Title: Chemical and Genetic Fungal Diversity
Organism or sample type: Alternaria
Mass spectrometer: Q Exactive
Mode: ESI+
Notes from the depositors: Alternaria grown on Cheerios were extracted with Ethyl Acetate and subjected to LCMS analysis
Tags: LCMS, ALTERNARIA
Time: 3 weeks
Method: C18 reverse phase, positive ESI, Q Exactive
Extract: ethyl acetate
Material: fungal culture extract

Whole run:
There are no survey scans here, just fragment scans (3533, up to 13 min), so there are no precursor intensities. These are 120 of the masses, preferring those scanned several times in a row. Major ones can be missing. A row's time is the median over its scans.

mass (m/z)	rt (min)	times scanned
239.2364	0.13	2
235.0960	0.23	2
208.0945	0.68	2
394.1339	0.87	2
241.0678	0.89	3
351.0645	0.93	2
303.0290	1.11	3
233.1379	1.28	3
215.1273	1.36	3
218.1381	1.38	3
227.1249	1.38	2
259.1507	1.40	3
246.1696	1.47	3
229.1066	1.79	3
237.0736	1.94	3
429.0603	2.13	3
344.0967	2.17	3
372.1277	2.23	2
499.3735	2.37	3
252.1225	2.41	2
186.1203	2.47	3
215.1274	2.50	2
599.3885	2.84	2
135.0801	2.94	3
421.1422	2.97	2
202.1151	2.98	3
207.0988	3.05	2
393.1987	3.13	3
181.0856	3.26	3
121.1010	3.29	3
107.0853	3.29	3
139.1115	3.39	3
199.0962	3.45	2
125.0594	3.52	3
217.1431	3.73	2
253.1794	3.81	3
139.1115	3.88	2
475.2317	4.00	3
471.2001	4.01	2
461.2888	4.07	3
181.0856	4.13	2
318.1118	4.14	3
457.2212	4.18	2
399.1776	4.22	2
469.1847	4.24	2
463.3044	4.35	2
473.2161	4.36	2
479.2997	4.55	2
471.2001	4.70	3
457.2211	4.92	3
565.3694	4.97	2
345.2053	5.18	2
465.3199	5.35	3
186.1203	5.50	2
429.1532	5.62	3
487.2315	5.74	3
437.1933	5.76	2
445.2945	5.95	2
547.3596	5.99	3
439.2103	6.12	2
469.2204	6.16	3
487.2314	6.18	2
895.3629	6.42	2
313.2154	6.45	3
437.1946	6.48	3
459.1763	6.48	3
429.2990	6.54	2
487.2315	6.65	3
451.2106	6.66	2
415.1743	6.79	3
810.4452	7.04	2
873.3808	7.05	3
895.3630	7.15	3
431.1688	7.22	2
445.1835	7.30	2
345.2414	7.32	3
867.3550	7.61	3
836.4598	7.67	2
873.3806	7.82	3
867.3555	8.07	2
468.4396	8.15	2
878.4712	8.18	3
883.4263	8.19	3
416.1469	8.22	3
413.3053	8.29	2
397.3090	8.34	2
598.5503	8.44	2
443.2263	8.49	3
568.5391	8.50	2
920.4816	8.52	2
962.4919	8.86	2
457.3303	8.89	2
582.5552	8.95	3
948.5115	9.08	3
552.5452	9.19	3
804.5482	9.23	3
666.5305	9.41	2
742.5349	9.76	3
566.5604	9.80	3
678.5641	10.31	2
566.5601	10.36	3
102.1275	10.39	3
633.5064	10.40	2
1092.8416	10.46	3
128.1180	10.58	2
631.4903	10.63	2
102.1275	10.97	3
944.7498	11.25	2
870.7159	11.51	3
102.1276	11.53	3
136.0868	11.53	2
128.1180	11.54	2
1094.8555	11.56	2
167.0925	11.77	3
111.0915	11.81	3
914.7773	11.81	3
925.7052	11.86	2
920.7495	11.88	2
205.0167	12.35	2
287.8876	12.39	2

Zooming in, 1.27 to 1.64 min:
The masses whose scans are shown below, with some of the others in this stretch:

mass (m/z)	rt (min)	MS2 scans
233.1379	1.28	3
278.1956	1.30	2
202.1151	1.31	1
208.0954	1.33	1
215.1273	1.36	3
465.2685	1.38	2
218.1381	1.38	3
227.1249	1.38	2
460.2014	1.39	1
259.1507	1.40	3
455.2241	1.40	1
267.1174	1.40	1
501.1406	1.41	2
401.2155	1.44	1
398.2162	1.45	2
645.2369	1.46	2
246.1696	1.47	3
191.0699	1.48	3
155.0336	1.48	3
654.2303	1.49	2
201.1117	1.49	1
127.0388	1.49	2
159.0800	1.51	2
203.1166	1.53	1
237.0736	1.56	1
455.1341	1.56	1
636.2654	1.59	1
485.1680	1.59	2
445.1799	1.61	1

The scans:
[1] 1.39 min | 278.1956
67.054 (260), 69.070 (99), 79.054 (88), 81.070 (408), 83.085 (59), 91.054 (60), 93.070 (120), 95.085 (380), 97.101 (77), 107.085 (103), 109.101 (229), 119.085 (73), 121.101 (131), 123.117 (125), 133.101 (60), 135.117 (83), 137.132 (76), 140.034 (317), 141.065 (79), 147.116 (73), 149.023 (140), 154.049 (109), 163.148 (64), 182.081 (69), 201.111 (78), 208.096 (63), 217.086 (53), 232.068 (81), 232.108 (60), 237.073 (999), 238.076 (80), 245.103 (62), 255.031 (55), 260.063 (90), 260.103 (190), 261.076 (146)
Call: Ion formula probably C13H28NO5+. This ion alone may not settle the call.

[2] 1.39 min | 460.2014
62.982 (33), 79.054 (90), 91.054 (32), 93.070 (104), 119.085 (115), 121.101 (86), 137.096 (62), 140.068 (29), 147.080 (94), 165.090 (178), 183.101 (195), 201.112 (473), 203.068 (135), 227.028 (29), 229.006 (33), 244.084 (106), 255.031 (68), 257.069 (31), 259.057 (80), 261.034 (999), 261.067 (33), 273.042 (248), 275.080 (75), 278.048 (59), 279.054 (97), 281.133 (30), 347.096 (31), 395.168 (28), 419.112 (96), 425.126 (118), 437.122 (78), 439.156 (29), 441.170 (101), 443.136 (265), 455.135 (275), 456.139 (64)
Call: Small ions: 137.096 C9H13O+, 119.085 C9H11+, 93.070 C7H9+, 79.054 C6H7+. No confident formula. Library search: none.

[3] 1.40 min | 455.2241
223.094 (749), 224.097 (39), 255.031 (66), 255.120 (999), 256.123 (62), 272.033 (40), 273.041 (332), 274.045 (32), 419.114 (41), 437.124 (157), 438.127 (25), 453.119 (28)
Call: Ion formula probably C21H36NaO9+.
Peaks:
  255.120 = C11H20NaO5+
  223.094 = C10H16NaO4+

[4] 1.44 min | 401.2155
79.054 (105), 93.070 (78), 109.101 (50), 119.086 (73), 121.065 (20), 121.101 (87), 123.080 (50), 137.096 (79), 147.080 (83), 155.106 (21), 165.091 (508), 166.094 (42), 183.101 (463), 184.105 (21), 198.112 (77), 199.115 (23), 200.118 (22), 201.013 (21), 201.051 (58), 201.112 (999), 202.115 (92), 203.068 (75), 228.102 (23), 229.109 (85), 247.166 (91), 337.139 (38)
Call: Ion formula probably C20H33O8+.
Peaks:
  201.112 = C10H17O4+
  183.101 = C10H15O3+
  165.091 = C10H13O2+
  147.080 = C10H11O+
  137.096 = C9H13O+
  123.080 = C8H11O+
  119.086 = C9H11+
  109.101 = C8H13+
  93.070 = C7H9+
  79.054 = C6H7+

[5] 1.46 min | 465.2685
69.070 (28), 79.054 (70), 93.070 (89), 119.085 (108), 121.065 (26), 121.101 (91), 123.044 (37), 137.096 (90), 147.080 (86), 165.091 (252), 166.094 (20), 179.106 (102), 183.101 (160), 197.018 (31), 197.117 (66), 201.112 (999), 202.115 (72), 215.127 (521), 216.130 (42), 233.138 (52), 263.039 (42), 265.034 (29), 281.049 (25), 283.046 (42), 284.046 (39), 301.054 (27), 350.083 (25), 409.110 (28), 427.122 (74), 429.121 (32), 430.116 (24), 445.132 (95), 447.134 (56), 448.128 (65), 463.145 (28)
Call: Ion formula C22H41O10+; adduct and structure open.
Peaks:
  233.138 = C11H21O5+
  215.127 = C11H19O4+
  201.112 = C10H17O4+
  197.117 = C11H17O3+
  183.101 = C10H15O3+
  179.106 = C11H15O2+
  165.091 = C10H13O2+
  147.080 = C10H11O+
  137.096 = C9H13O+
  119.085 = C9H11+
  93.070 = C7H9+
  79.054 = C6H7+

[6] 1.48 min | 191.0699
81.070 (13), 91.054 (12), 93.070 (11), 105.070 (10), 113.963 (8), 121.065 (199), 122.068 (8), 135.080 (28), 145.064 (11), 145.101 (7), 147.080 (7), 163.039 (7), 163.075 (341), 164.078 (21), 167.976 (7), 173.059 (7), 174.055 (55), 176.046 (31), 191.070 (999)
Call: Ion formula C11H11O3+; adduct and structure open.
Peaks:
  191.070 = precursor
  163.075 = C10H11O2+ (CO lost)
  135.080 = C9H11O+ (C2O2 lost)
  121.065 = C8H9O+ (C3H2O2 lost)

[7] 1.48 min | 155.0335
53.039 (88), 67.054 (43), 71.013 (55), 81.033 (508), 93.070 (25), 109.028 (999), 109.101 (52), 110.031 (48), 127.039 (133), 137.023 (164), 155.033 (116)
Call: Ion formula C7H7O4+; adduct and structure open.
Peaks:
  155.033 = precursor
  137.023 = C7H5O3+ (H2O lost)
  127.039 = C6H7O3+ (CO lost)
  109.028 = C6H5O2+ (CH2O2 lost)
  81.033 = C5H5O+ (C2H2O3 lost)
  71.013 = C3H3O2+ (C4H4O2 lost)
  67.054 = C5H7+ (C2O4 lost)
  53.039 = C4H5+

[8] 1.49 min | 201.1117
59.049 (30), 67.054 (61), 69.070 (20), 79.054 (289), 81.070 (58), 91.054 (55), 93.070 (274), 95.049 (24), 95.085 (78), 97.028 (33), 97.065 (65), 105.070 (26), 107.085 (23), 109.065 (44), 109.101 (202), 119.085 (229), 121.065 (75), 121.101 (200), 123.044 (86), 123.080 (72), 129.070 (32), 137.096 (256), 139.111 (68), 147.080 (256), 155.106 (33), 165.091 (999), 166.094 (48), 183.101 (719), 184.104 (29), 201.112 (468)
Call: Ion formula C10H17O4+; adduct and structure open.
Peaks:
  201.112 = precursor
  183.101 = C10H15O3+ (H2O lost)
  165.091 = C10H13O2+ (2 H2O lost)
  147.080 = C10H11O+ (3 H2O lost)
  139.111 = C9H15O+ (CH2O3 lost)
  137.096 = C9H13O+ (CH2O2 + H2O lost)
  123.080 = C8H11O+ (C2H6O3 lost)
  123.044 = C7H7O2+
  121.065 = C8H9O+
  119.085 = C9H11+
  109.101 = C8H13+ (C2H4O4 lost)
  109.065 = C7H9O+ (C3H8O3 lost)
  97.065 = C6H9O+
  95.085 = C7H11+
  93.070 = C7H9+
  91.054 = C7H7+
  81.070 = C6H9+
  79.054 = C6H7+
  67.054 = C5H7+

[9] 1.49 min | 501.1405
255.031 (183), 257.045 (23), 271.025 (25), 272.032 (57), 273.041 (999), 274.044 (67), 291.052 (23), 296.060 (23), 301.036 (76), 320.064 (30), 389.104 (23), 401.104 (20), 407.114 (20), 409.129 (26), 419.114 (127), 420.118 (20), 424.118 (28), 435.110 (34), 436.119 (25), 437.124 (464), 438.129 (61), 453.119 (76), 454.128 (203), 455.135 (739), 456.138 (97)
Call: Mass differences fit CH2O2 to 455.135, CH2O2 + H2O to 437.124. No confident formula. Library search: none.

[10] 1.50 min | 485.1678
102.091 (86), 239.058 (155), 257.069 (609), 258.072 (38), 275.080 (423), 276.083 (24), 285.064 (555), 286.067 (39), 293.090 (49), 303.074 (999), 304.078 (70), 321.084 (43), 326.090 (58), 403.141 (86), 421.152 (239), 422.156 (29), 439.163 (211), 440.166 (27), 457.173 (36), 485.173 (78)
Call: Mass differences fit CH2O2 to 439.163, CH2O2 + H2O to 421.152. Small ions: 102.091 C5H12NO+. No confident formula. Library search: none.

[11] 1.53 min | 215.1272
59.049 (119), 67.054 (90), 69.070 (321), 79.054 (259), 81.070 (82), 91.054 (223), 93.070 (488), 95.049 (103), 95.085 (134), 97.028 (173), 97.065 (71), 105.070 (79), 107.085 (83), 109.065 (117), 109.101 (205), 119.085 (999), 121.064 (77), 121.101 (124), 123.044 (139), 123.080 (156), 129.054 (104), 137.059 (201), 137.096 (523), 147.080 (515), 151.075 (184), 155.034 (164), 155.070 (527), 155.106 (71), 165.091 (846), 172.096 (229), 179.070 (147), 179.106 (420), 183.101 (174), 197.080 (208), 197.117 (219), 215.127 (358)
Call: Ion formula C11H19O4+; adduct and structure open.
Peaks:
  215.127 = precursor
  197.117 = C11H17O3+ (H2O lost)
  183.101 = C10H15O3+ (CH4O lost)
  179.106 = C11H15O2+ (2 H2O lost)
  165.091 = C10H13O2+
  155.106 = C9H15O2+ (C2H4O2 lost)
  155.070 = C8H11O3+ (C3H8O lost)
  151.075 = C9H11O2+
  147.080 = C10H11O+
  137.096 = C9H13O+ (C2H6O3 lost)
  137.059 = C8H9O2+
  129.054 = C6H9O3+ (C5H10O lost)
  123.080 = C8H11O+ (C3H8O3 lost)
  121.064 = C8H9O+
  119.085 = C9H11+
  109.101 = C8H13+
  109.065 = C7H9O+
  107.085 = C8H11+
  105.070 = C8H9+
  97.065 = C6H9O+
  97.028 = C5H5O2+
  95.085 = C7H11+
  95.049 = C6H7O+
  93.070 = C7H9+
  91.054 = C7H7+
  81.070 = C6H9+
  79.054 = C6H7+
  69.070 = C5H9+
  67.054 = C5H7+
  59.049 = C3H7O+

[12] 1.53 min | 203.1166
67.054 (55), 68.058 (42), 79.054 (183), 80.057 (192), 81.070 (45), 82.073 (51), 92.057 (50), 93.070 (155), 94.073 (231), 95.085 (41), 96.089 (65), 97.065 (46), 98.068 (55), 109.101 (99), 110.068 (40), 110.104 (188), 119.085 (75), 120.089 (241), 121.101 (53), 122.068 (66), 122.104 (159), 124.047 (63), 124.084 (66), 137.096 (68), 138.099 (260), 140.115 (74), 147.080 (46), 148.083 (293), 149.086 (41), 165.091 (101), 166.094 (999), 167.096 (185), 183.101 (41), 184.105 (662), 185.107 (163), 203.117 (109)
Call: Ion formula probably C12H15N2O+. This scan alone may not settle the call. Some main peaks are unassigned, so the spectrum may be mixed.

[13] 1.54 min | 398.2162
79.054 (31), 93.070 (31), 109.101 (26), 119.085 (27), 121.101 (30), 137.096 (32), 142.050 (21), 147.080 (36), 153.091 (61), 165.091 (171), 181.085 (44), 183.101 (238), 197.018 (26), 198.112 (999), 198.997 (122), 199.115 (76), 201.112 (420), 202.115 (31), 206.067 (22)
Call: Ion formula probably C20H32NO7+.
Peaks:
  201.112 = C10H17O4+
  198.112 = C10H16NO3+
  183.101 = C10H15O3+
  181.085 = C10H13O3+
  165.091 = C10H13O2+
  153.091 = C9H13O2+

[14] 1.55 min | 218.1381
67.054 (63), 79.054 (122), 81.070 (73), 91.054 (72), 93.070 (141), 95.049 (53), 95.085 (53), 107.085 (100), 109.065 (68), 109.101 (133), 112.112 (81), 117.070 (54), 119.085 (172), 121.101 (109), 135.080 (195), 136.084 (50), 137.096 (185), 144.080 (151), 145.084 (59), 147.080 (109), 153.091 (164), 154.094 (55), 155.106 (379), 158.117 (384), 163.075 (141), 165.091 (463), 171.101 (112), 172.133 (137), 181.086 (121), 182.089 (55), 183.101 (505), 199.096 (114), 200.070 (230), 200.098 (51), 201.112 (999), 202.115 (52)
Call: Ion formula C10H20NO4+; adduct and structure open.
Peaks:
  201.112 = C10H17O4+ (NH3 lost)
  183.101 = C10H15O3+ (H2O + NH3 lost)
  172.133 = C9H18NO2+ (CH2O2 lost)
  171.101 = C9H15O3+ (CH5NO lost)
  165.091 = C10H13O2+ (2 H2O + NH3 lost)
  158.117 = C8H16NO2+ (C2H4O2 lost)
  155.106 = C9H15O2+ (CH5NO2 lost)
  153.091 = C9H13O2+
  147.080 = C10H11O+
  137.096 = C9H13O+
  135.080 = C9H11O+
  119.085 = C9H11+
  117.070 = C9H9+
  112.112 = C7H14N+
  109.101 = C8H13+
  109.065 = C7H9O+
  107.085 = C8H11+
  95.085 = C7H11+
  95.049 = C6H7O+
  93.070 = C7H9+
  91.054 = C7H7+
  81.070 = C6H9+
  79.054 = C6H7+
  67.054 = C5H7+

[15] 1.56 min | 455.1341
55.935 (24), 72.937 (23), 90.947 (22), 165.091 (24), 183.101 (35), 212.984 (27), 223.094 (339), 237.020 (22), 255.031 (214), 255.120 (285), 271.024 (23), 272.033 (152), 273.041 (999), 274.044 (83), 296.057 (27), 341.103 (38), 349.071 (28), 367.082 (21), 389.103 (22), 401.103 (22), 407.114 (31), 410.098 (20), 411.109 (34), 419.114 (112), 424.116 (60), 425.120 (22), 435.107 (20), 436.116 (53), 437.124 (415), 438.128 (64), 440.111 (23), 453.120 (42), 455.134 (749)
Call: Mass differences fit H2O to 437.124, 2 H2O to 419.114. No confident formula. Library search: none.

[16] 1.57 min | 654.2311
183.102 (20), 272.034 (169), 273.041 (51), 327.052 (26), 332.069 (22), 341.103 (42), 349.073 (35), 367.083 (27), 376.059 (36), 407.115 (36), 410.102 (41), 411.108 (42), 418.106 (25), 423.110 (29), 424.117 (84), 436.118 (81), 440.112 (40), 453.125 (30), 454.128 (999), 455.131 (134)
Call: Candidate ion formulas, none certain: C37H36NO10+ 0.30. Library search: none.

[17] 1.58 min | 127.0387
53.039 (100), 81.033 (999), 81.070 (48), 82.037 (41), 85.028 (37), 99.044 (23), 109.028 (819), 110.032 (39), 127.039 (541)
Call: Ion formula C6H7O3+; adduct and structure open.
Peaks:
  127.039 = precursor
  109.028 = C6H5O2+ (H2O lost)
  81.033 = C5H5O+ (CH2O2 lost)
  53.039 = C4H5+ (C2H2O3 lost)

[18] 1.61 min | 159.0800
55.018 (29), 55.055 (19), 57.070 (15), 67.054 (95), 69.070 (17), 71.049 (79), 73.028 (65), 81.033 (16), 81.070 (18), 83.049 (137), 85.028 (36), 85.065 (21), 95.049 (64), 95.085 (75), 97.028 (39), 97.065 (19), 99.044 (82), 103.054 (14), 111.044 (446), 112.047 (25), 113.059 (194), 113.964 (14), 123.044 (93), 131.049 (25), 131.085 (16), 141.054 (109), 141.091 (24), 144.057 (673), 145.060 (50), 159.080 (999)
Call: Ion C11H11O+, likely [M+H]+ of C11H10O; structure open.

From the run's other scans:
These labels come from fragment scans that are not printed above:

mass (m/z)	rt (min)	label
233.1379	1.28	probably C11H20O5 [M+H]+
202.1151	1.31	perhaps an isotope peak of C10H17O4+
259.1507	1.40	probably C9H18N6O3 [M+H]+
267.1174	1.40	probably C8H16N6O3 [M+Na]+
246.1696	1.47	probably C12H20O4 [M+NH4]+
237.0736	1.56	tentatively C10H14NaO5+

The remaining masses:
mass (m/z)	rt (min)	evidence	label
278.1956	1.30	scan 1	tentatively C13H28NO5+
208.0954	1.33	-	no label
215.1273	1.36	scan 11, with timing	probably [M+H-H2O]+ of the molecule that gives 233.1379 (C11H20O5)
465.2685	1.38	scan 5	C22H41O10+
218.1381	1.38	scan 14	C10H20NO4+
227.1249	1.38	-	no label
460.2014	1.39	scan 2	no label
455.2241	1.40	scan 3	tentatively C21H36NaO9+
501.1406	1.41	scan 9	no label
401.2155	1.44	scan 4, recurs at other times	tentatively C20H33O8+ (perhaps background, or a peak's tail)
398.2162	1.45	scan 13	tentatively C20H32NO7+
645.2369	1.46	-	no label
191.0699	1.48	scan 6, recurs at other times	C11H11O3+ (perhaps background, or a peak's tail)
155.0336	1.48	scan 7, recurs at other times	C7H7O4+ (perhaps background, or a peak's tail)
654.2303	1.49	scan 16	no label
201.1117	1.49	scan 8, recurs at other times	C10H17O4+ (perhaps background, or a peak's tail)
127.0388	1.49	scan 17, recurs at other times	C6H7O3+ (perhaps background, or a peak's tail)
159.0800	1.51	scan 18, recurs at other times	probably C11H10O [M+H]+ (perhaps background, or a peak's tail)
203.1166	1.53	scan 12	tentatively C12H15N2O+ (the spectrum may be mixed)
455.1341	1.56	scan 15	no label
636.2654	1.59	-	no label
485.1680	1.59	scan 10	no label
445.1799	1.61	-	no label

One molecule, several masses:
- At 1.28 min, 2 masses probably come from one molecule, C11H20O5: 233.1379 [M+H]+ and 215.1273 [M+H-H2O]+.